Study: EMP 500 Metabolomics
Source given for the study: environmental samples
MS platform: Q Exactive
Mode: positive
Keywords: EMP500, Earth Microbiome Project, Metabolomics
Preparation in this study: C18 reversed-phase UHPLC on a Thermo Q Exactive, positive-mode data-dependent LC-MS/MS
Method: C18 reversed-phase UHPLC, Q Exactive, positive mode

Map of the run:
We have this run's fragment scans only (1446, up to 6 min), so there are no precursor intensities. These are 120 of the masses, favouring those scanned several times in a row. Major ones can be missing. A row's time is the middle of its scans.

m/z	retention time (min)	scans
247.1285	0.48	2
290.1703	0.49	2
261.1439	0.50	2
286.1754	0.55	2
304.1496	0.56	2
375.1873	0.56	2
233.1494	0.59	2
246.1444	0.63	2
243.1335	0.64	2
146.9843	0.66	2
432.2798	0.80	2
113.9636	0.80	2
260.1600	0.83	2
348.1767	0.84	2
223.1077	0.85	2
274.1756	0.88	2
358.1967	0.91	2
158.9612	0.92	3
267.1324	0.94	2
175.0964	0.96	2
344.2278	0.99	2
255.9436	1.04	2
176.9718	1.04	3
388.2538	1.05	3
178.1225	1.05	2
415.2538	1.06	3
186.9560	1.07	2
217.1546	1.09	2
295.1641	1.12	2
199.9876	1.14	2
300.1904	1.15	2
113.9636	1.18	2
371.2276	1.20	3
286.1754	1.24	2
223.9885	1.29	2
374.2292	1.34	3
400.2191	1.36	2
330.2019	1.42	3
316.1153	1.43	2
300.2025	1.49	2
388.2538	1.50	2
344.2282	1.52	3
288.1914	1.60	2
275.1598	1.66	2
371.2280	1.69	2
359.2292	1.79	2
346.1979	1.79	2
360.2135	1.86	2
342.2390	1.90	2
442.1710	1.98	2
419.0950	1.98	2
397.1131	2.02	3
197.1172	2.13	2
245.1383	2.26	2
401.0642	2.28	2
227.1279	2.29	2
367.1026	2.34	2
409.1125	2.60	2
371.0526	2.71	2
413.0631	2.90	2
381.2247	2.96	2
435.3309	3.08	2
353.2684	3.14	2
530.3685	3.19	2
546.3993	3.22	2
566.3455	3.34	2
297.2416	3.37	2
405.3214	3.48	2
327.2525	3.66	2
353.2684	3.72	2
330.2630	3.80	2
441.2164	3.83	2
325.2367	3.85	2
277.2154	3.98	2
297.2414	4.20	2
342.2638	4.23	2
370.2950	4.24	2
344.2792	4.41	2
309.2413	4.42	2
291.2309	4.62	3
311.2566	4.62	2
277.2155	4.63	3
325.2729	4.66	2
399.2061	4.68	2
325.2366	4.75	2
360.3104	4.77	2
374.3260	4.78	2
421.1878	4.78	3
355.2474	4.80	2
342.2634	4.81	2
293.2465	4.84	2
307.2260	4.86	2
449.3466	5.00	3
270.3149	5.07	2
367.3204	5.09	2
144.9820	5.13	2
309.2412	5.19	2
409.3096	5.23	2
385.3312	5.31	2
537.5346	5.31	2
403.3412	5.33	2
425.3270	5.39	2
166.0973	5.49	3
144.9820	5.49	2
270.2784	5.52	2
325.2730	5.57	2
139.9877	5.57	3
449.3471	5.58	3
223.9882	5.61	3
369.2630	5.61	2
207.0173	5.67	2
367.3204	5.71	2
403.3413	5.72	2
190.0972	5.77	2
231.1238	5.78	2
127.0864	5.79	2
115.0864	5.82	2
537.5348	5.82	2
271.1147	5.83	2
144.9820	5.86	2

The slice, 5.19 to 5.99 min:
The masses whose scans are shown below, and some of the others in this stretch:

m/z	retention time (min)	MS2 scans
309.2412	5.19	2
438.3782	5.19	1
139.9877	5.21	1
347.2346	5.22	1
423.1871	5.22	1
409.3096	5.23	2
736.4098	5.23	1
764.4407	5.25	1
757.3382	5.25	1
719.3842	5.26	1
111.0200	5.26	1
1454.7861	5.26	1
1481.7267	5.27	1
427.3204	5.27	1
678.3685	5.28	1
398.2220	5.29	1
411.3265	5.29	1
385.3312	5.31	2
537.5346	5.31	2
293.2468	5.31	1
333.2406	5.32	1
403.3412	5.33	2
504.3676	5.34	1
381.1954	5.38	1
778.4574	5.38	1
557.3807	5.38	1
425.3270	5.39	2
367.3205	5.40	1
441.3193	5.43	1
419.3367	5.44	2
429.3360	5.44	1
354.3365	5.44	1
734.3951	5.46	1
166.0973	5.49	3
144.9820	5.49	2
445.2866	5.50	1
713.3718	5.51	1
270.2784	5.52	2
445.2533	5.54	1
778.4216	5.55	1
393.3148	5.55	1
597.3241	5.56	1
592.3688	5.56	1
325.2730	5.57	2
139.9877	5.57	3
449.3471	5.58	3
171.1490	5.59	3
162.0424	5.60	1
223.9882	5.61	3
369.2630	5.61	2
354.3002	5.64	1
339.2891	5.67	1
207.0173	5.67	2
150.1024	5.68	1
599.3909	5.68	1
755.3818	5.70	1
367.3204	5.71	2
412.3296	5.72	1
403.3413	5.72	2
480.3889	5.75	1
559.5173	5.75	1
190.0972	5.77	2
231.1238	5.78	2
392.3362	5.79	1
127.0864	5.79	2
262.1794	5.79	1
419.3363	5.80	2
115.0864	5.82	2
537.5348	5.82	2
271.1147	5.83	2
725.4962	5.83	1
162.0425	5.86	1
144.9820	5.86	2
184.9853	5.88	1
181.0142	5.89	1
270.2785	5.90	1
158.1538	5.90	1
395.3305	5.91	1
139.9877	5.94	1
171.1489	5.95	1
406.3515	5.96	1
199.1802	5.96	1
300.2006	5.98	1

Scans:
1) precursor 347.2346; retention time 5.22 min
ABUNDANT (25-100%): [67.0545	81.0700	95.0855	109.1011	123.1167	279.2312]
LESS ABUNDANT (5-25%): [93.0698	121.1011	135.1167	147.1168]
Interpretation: Ion C20H36KO2+; neutral C20H36O2, RDBE 3; structure open.
Annotated peaks:
67.0545 C5H7+
81.0700 C6H9+
93.0698 C7H9+
95.0855 C7H11+
109.1011 C8H13+
121.1011 C9H13+
123.1167 C9H15+
135.1167 C10H15+
147.1168 C11H15+
279.2312 C18H31O2+ (C2H5K lost)

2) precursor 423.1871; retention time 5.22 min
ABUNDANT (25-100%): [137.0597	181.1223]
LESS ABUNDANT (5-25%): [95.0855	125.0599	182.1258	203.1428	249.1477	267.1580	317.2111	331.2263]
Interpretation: Fragments with one fitting formula: 125.0599 C7H9O2+, 95.0855 C7H11+. No formula scored well. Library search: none.

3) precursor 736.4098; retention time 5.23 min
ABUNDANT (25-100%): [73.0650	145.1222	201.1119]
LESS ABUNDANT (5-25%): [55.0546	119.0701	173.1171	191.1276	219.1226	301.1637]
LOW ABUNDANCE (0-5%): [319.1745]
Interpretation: Ion C35H62NO15+, likely [M+NH4]+ of C35H58O15; structure open. Confidence 0.91. Class: Carboxylic acids and derivatives.
Candidates for C35H58O15 [M+NH4]+, with the chance of each:
CC(C)C(O)C(=O)OC(C(=O)OC(C(=O)OC(C(=O)OC(C(=O)OC(C(=O)OC(C(=O)O)C(C)C)C(C)C)C(C)C)C(C)C)C(C)C)C(C)C (in silico), p=0.22
none of these, p=0.78
Annotated peaks:
55.0546 C4H7+
73.0650 C4H9O+
119.0701 C5H11O3+
145.1222 C8H17O2+
173.1171 C9H17O3+
191.1276 C9H19O4+
201.1119 C10H17O4+
219.1226 C10H19O5+
301.1637 C15H25O6+
319.1745 C15H27O7+

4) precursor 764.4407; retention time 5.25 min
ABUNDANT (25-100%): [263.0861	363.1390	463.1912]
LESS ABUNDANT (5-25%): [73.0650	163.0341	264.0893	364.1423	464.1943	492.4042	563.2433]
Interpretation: Fragments with one fitting formula: 73.0650 C4H9O+. No formula scored well. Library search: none.

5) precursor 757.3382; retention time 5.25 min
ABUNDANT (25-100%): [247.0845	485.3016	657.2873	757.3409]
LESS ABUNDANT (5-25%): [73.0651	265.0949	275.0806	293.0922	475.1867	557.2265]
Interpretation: Comes out with scan 3, and together they fit one molecule, C35H58O15, as [M+NH4]+ there and [M+K]+ here. That would make the ion C35H58KO15+.

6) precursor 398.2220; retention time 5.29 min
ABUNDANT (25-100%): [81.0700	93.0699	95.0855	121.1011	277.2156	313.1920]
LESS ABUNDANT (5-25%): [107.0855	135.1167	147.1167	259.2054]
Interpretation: Fragments with one fitting formula: 147.1167 C11H15+, 135.1167 C10H15+, 121.1011 C9H13+, 107.0855 C8H11+, 95.0855 C7H11+, 93.0699 C7H9+, 81.0700 C6H9+. No formula scored well. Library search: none.

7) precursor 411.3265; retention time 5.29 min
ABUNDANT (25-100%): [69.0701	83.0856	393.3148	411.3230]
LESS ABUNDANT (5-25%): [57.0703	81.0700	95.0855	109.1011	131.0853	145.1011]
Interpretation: The ion is C28H43O2+. Confidence 1.00. Class: Steroids and steroid derivatives.
Annotated peaks:
57.0703 C4H9+
69.0701 C5H9+
81.0700 C6H9+
83.0856 C6H11+
95.0855 C7H11+
109.1011 C8H13+
131.0853 C10H11+
145.1011 C11H13+
393.3148 C28H41O+ (H2O lost)
411.3230 C28H43O2+ (precursor)

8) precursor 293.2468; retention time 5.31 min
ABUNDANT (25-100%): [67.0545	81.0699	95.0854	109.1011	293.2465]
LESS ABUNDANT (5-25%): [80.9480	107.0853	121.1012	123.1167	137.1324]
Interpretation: Tentatively the lipid FA 18:3 methyl ester (C19H32O2, [M+H]+). Confidence 0.54.
Annotated peaks:
67.0545 C5H7+
81.0699 C6H9+
95.0854 C7H11+
107.0853 C8H11+
109.1011 C8H13+
121.1012 C9H13+
123.1167 C9H15+
137.1324 C10H17+
293.2465 C19H33O2+ (precursor)

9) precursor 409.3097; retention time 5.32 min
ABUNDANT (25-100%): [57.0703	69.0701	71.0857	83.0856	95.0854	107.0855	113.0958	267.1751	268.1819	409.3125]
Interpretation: The ion is C28H41O2+. Confidence 1.00. Class: Steroids and steroid derivatives.
Annotated peaks:
57.0703 C4H9+
69.0701 C5H9+
71.0857 C5H11+
83.0856 C6H11+
95.0854 C7H11+
107.0855 C8H11+
113.0958 C7H13O+
267.1751 C19H23O+
268.1819 C19H24O+•
409.3125 C28H41O2+ (precursor)

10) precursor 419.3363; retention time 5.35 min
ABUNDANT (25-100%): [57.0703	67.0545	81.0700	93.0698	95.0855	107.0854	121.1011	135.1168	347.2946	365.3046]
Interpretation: Neutral losses: 3 H2O to 365.3046. Candidate ion formulas, none certain: C23H47O6+ 0.86. The first would be C23H46O6 as [M+H]+. Assuming C23H47O6+: assigned product ions: 365.3046 C23H41O3+, 347.2946 C23H39O2+, 135.1168 C10H15+, 121.1011 C9H13+, 107.0854 C8H11+, 95.0855 C7H11+, 93.0698 C7H9+, 81.0700 C6H9+, 67.0545 C5H7+, 57.0703 C4H9+. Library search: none.

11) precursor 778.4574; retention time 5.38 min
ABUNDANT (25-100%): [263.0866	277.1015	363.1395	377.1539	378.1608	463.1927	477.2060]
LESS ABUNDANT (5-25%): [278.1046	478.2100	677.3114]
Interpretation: No formula scored well. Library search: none.

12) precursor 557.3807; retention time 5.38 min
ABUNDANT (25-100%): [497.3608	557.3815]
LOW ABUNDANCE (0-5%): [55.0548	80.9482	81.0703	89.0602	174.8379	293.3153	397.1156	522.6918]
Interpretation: The ion is C32H54NaO6+. Confidence 0.94.
Candidates for C32H54O6 [M+Na]+, with the chance of each:
CC(=O)OC1CC2C3(C)CCC(O)C(C)(C)C3CCC2(C)C2(C)CCC(O)(C3(C)CCC(C(C)(C)O)O3)C12, p=0.08
CC(=O)OC1CC2C(C)(CCC(O)C2(C)C)C2=CCC3(C)C(C(C)CC(O)C(O)C(C)(C)O)CCC3(C)C21, p=0.05
none of these, p=0.87
Annotated peaks:
81.0703 C6H9+
497.3608 C30H50NaO4+ (C2H4O2 lost)
557.3815 C32H54NaO6+ (precursor)

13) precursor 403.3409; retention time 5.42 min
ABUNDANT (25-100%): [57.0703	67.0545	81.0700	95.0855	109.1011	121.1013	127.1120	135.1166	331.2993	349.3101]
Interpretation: Ion C23H47O5+, likely [M+H]+ of C23H46O5; structure open. Confidence 0.96. Class: Fatty Acyls.
Annotated peaks:
57.0703 C4H9+
67.0545 C5H7+
81.0700 C6H9+
95.0855 C7H11+
109.1011 C8H13+
121.1013 C9H13+
127.1120 C8H15O+
135.1166 C10H15+
331.2993 C23H39O+
349.3101 C23H41O2+ (3 H2O lost)

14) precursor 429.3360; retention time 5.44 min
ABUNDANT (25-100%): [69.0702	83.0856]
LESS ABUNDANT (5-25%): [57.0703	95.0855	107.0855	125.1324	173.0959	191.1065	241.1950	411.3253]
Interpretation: [M+H]+ of C28H44O3. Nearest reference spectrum Ergosterol peroxide, CC(C)C(C)C=CC(C)C1CCC2C1(C)CCC1C23C=CC2(CC(O)CCC12C)OO3; the fit is partial, so an isomer is as likely. Belongs to Lipids and lipid-like molecules > Steroids and steroid derivatives.
Annotated peaks:
57.0703 C4H9+
69.0702 C5H9+
83.0856 C6H11+
95.0855 C7H11+
107.0855 C8H11+
125.1324 C9H17+
241.1950 C18H25+
411.3253 C28H43O2+ (H2O lost)

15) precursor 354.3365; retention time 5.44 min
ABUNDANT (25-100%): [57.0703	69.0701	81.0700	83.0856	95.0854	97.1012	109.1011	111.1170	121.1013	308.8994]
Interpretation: The ion is C22H44NO2+. Confidence 1.00.
Annotated peaks:
57.0703 C4H9+
69.0701 C5H9+
81.0700 C6H9+
83.0856 C6H11+
95.0854 C7H11+
97.1012 C7H13+
109.1011 C8H13+
111.1170 C8H15+
121.1013 C9H13+

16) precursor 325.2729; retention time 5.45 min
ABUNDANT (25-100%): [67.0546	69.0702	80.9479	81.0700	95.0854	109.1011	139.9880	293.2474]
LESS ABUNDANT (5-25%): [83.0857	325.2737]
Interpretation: The ion is C20H37O3+. Confidence 0.99.
Annotated peaks:
67.0546 C5H7+
69.0702 C5H9+
81.0700 C6H9+
83.0857 C6H11+
95.0854 C7H11+
109.1011 C8H13+
293.2474 C19H33O2+ (CH4O lost)
325.2737 C20H37O3+ (precursor)

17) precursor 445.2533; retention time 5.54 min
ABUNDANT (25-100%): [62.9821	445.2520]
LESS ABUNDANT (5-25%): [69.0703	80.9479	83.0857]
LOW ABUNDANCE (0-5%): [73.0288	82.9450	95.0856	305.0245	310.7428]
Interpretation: Fragments with one fitting formula: 83.0857 C6H11+, 69.0703 C5H9+. No formula scored well. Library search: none.

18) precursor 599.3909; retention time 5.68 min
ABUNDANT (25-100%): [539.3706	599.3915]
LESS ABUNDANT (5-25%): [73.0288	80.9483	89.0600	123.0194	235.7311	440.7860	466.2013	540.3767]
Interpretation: Ion formula probably C34H56NaO7+. Confidence 0.79.
Candidates for C34H56O7 [M+Na]+, with the chance of each:
CC(=O)OC1CC2C(C)(CCC2(O)C2(C)CCC(C(C)(C)O)O2)C2(C)CCC3C(C)(C)C(OC(C)=O)CCC3(C)C12, p=0.06
CC(=O)OC1CC2C(CCC3(C)C(C4(C)CCC(C(C)(C)O)O4)C(O)CC23C)C2(C)CCC(OC(C)=O)C(C)(C)C12, p=0.05
CC(=O)OC1CC2C(C)(CCC3(C)C(C4(C)CCC(C(C)(C)O)O4)C(O)CC23C)C2CCC(OC(C)=O)C(C)(C)C12, p=0.04
none of these, p=0.85
Annotated peaks:
73.0288 C3H5O2+
539.3706 C32H52NaO5+ (C2H4O2 lost)
599.3915 C34H56NaO7+ (precursor)

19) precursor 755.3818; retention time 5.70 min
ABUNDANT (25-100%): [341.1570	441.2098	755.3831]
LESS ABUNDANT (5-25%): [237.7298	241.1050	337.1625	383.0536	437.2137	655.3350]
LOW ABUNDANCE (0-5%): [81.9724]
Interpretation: Candidate ion formulas, none certain: C36H60NaO15+ 0.24. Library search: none.

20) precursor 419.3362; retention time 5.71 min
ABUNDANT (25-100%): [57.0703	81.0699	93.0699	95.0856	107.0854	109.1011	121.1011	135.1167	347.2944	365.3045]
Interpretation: Ion formula probably C23H47O6+. This ion alone may not settle the call. Confidence 0.58.
Annotated peaks:
57.0703 C4H9+
81.0699 C6H9+
93.0699 C7H9+
95.0856 C7H11+
107.0854 C8H11+
109.1011 C8H13+
121.1011 C9H13+
135.1167 C10H15+
347.2944 C23H39O2+
365.3045 C23H41O3+ (3 H2O lost)

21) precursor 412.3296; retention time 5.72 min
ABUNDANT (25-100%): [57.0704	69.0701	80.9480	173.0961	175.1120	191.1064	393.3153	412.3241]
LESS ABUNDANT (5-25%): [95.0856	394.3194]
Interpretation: Neutral losses: H2O to 394.3194. Fragments with one fitting formula: 95.0856 C7H11+, 69.0701 C5H9+, 57.0704 C4H9+. No formula scored well. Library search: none.

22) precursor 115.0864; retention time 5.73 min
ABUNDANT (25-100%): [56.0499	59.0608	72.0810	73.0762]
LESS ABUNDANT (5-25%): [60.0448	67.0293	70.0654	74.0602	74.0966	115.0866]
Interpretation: Ion C5H11N2O+, likely [M+H]+ of C5H10N2O; structure open. Confidence 0.90.
Candidates for C5H10N2O [M+H]+, with the chance of each:
N-(1-aminopropylidene)acetamide, CCC(N)=NC(C)=O, p=0.12
N-ethanimidoyl-N-methylacetamide, CC(=N)N(C)C(C)=O, p=0.05
none of these, p=0.83
Annotated peaks:
56.0499 C3H6N+ (C2H5NO lost)
59.0608 C2H7N2+ (C3H4O lost)
60.0448 C2H6NO+ (C3H5N lost)
67.0293 C3H3N2+
70.0654 C4H8N+ (CH3NO lost)
72.0810 C4H10N+ (HNCO lost)
73.0762 C3H9N2+ (C2H2O lost)
74.0602 C3H8NO+ (C2H3N lost)
115.0866 C5H11N2O+ (precursor)

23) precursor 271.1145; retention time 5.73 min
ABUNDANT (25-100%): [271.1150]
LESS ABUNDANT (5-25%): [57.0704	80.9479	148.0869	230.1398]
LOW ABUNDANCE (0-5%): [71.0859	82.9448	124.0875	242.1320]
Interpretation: Fragments with one fitting formula: 71.0859 C5H11+, 57.0704 C4H9+. No formula scored well. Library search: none.

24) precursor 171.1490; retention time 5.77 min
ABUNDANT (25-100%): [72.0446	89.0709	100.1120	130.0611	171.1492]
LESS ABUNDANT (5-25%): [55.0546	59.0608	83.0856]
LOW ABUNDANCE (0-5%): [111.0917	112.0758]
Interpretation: Ion C9H19N2O+, likely [M+H]+ of C9H18N2O; structure open. Confidence 0.91.
Candidates for C9H18N2O [M+H]+, with the chance of each:
3-amino-N-cyclohexylpropanamide, NCCC(=O)NC1CCCCC1, p=0.21
3-amino-N-(1-methylcyclopentyl)propanamide, CC1(NC(=O)CCN)CCCC1, p=0.05
2-amino-N-cyclohexylpropanamide, CC(N)C(=O)NC1CCCCC1, p=0.03
3-Cyclohexyl-1,1-dimethylurea, CN(C)C(=O)NC1CCCCC1, p=0.03
none of these, p=0.68
Annotated peaks:
55.0546 C4H7+
59.0608 C2H7N2+
72.0446 C3H6NO+ (C6H13N lost)
83.0856 C6H11+ (C3H8N2O lost)
89.0709 C3H9N2O+ (C6H10 lost)
100.1120 C6H14N+ (C3H5NO lost)
111.0917 C6H11N2+ (C3H8O lost)
112.0758 C6H10NO+ (C3H9N lost)
171.1492 C9H19N2O+ (precursor)

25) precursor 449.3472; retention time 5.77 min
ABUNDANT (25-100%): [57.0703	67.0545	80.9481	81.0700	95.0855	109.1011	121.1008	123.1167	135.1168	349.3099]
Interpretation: Candidate ion formulas, none certain: C24H49O7+ 0.67. The first would be C24H48O7 as [M+H]+. Assuming C24H49O7+: peaks explained: 349.3099 C23H41O2+, 135.1168 C10H15+, 123.1167 C9H15+, 121.1008 C9H13+, 109.1011 C8H13+, 95.0855 C7H11+, 81.0700 C6H9+, 67.0545 C5H7+, 57.0703 C4H9+. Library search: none.

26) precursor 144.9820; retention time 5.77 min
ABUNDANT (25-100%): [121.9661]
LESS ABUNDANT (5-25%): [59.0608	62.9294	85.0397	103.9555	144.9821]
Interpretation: Likely inorganic or metal-containing ion. A better scan would help confirm this. Confidence 0.78.

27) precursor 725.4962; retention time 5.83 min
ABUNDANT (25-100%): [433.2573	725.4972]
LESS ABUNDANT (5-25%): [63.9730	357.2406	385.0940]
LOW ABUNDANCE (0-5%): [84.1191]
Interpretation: Ion formula probably C44H69O8+. This ion alone may not settle the call. Confidence 0.61.
Annotated peaks:
357.2406 C23H33O3+
433.2573 C25H37O6+
725.4972 C44H69O8+ (precursor)

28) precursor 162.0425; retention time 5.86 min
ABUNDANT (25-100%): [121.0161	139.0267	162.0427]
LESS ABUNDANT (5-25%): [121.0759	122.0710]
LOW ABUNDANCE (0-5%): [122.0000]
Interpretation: No formula scored well. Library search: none.

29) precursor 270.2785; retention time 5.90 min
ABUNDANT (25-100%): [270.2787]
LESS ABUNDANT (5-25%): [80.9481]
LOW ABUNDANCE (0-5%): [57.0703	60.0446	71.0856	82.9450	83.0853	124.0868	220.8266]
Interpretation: Ion formula probably C17H36NO+.

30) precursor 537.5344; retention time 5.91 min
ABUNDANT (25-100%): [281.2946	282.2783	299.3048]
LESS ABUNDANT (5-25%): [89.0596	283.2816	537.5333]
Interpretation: Tentatively N-[2-(hexadecanoylamino)ethyl]hexadecanamide, CCCCCCCCCCCCCCCC(=O)NCCNC(=O)CCCCCCCCCCCCCCC or a related isomer (C34H68N2O2, [M+H]+). Confidence 0.68. Class: Fatty Acyls.
Annotated peaks:
281.2946 C18H37N2+
282.2783 C18H36NO+
299.3048 C18H39N2O+
537.5333 C34H69N2O2+ (precursor)

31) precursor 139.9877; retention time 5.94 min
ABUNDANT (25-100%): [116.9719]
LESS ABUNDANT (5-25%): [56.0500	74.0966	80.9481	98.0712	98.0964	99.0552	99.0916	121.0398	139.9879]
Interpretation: Reads as nickel adduct ion (NiC4H6N2+). Confidence 0.60.

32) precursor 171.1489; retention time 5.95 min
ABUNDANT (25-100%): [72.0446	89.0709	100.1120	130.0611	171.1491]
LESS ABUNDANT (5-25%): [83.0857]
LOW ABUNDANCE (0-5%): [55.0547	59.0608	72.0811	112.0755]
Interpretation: Ion C9H19N2O+, likely [M+H]+ of C9H18N2O; structure open. Confidence 0.92.
Annotated peaks:
55.0547 C4H7+
72.0446 C3H6NO+ (C6H13N lost)
83.0857 C6H11+ (C3H8N2O lost)
89.0709 C3H9N2O+ (C6H10 lost)
100.1120 C6H14N+ (C3H5NO lost)
112.0755 C6H10NO+ (C3H9N lost)
171.1491 C9H19N2O+ (precursor)

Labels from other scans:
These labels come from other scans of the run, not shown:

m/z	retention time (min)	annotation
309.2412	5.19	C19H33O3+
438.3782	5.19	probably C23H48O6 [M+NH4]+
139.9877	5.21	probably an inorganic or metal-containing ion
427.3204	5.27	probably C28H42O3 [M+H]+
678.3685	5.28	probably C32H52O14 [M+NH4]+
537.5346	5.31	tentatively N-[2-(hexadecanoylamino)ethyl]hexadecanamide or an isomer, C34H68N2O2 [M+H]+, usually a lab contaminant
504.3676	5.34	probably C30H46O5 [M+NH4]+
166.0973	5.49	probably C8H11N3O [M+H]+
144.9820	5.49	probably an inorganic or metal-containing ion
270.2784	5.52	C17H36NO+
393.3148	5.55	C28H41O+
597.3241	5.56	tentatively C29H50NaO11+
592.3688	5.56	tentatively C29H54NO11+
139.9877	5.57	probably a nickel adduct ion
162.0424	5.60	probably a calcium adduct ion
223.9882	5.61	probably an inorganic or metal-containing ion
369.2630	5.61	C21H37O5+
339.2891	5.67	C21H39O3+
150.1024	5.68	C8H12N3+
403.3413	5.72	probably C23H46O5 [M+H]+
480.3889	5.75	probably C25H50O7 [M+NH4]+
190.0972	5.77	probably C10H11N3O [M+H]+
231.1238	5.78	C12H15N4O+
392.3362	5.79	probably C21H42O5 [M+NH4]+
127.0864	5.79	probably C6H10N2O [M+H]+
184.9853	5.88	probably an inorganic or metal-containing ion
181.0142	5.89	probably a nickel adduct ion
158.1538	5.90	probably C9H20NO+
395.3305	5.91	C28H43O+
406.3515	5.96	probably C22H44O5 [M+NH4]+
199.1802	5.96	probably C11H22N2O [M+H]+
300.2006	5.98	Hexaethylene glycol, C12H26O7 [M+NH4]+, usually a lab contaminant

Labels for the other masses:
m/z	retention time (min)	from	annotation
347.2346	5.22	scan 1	C20H36KO2+
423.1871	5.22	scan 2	no label
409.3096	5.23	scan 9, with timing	probably [M+H-H2O]+ of the molecule that gives 427.3204 (C28H42O3)
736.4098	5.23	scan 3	probably C35H58O15 [M+NH4]+
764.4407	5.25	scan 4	no label
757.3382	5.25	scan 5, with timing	probably [M+K]+ of the molecule that gives 736.4098 (C35H58O15)
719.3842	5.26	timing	probably [M+H]+ of the molecule that gives 736.4098 (C35H58O15)
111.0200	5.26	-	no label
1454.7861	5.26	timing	probably [2M+NH4]+ of the molecule that gives 736.4098 (C35H58O15)
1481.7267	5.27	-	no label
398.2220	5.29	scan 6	no label
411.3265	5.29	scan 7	C28H43O2+
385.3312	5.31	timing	probably [M+H-H2O]+ of the molecule that gives 403.3412 (C23H46O5)
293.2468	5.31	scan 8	tentatively FA 18:3 methyl ester, C19H32O2 [M+H]+
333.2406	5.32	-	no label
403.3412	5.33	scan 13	probably C23H46O5 [M+H]+
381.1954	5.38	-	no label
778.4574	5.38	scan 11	no label
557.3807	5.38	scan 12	C32H54NaO6+
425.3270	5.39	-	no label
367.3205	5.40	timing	probably [M+H-2H2O]+ of the molecule that gives 403.3412 (C23H46O5)
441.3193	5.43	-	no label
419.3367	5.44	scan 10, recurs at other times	no label (perhaps background, or a peak's tail)
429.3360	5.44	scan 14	tentatively Ergosterol peroxide or an isomer, C28H44O3 [M+H]+
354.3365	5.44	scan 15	C22H44NO2+
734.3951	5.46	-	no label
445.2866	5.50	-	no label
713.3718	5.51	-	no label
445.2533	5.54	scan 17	no label
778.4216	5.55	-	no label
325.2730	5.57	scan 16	C20H37O3+
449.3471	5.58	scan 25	no label
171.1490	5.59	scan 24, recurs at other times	probably C9H18N2O [M+H]+ (perhaps background, or a peak's tail)
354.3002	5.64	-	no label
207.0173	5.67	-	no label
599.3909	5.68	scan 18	tentatively C34H56NaO7+
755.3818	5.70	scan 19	no label
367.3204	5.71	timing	probably [M+H-2H2O]+ of the molecule that gives 403.3413 (C23H46O5)
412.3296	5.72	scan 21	no label
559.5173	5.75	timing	probably [M+Na]+ of the molecule that gives 537.5348 (tentatively N-[2-(hexadecanoylamino)ethyl]hexadecanamide or an isomer), usually a lab contaminant
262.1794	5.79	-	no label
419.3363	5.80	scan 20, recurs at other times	tentatively C23H47O6+ (perhaps background, or a peak's tail)
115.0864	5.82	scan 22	probably C5H10N2O [M+H]+
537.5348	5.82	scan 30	tentatively N-[2-(hexadecanoylamino)ethyl]hexadecanamide or an isomer, C34H68N2O2 [M+H]+, usually a lab contaminant
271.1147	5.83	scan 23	no label
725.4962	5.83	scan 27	tentatively C44H69O8+
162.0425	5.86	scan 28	no label
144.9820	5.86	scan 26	probably an inorganic or metal-containing ion
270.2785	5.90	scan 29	tentatively C17H36NO+
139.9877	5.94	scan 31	probably a nickel adduct ion
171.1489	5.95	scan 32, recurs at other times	probably C9H18N2O [M+H]+ (perhaps background, or a peak's tail)

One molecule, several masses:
- At 5.23 min, 4 masses probably come from one molecule, C35H58O15: 736.4098 [M+NH4]+, 719.3842 [M+H]+, 757.3382 [M+K]+ and 1454.7861 [2M+NH4]+.
- At 5.27 min, 2 masses probably come from one molecule, C28H42O3: 427.3204 [M+H]+ and 409.3096 [M+H-H2O]+.
- At 5.33 min, 3 masses probably come from one molecule, C23H46O5: 403.3412 [M+H]+, 385.3312 [M+H-H2O]+ and 367.3205 [M+H-2H2O]+.
- At 5.72 min, 2 masses probably come from one molecule, C23H46O5: 403.3413 [M+H]+ and 367.3204 [M+H-2H2O]+.
- At 5.82 min, 2 masses probably come from one molecule, tentatively N-[2-(hexadecanoylamino)ethyl]hexadecanamide or an isomer (C34H68N2O2), usually a lab contaminant: 537.5348 [M+H]+ and 559.5173 [M+Na]+.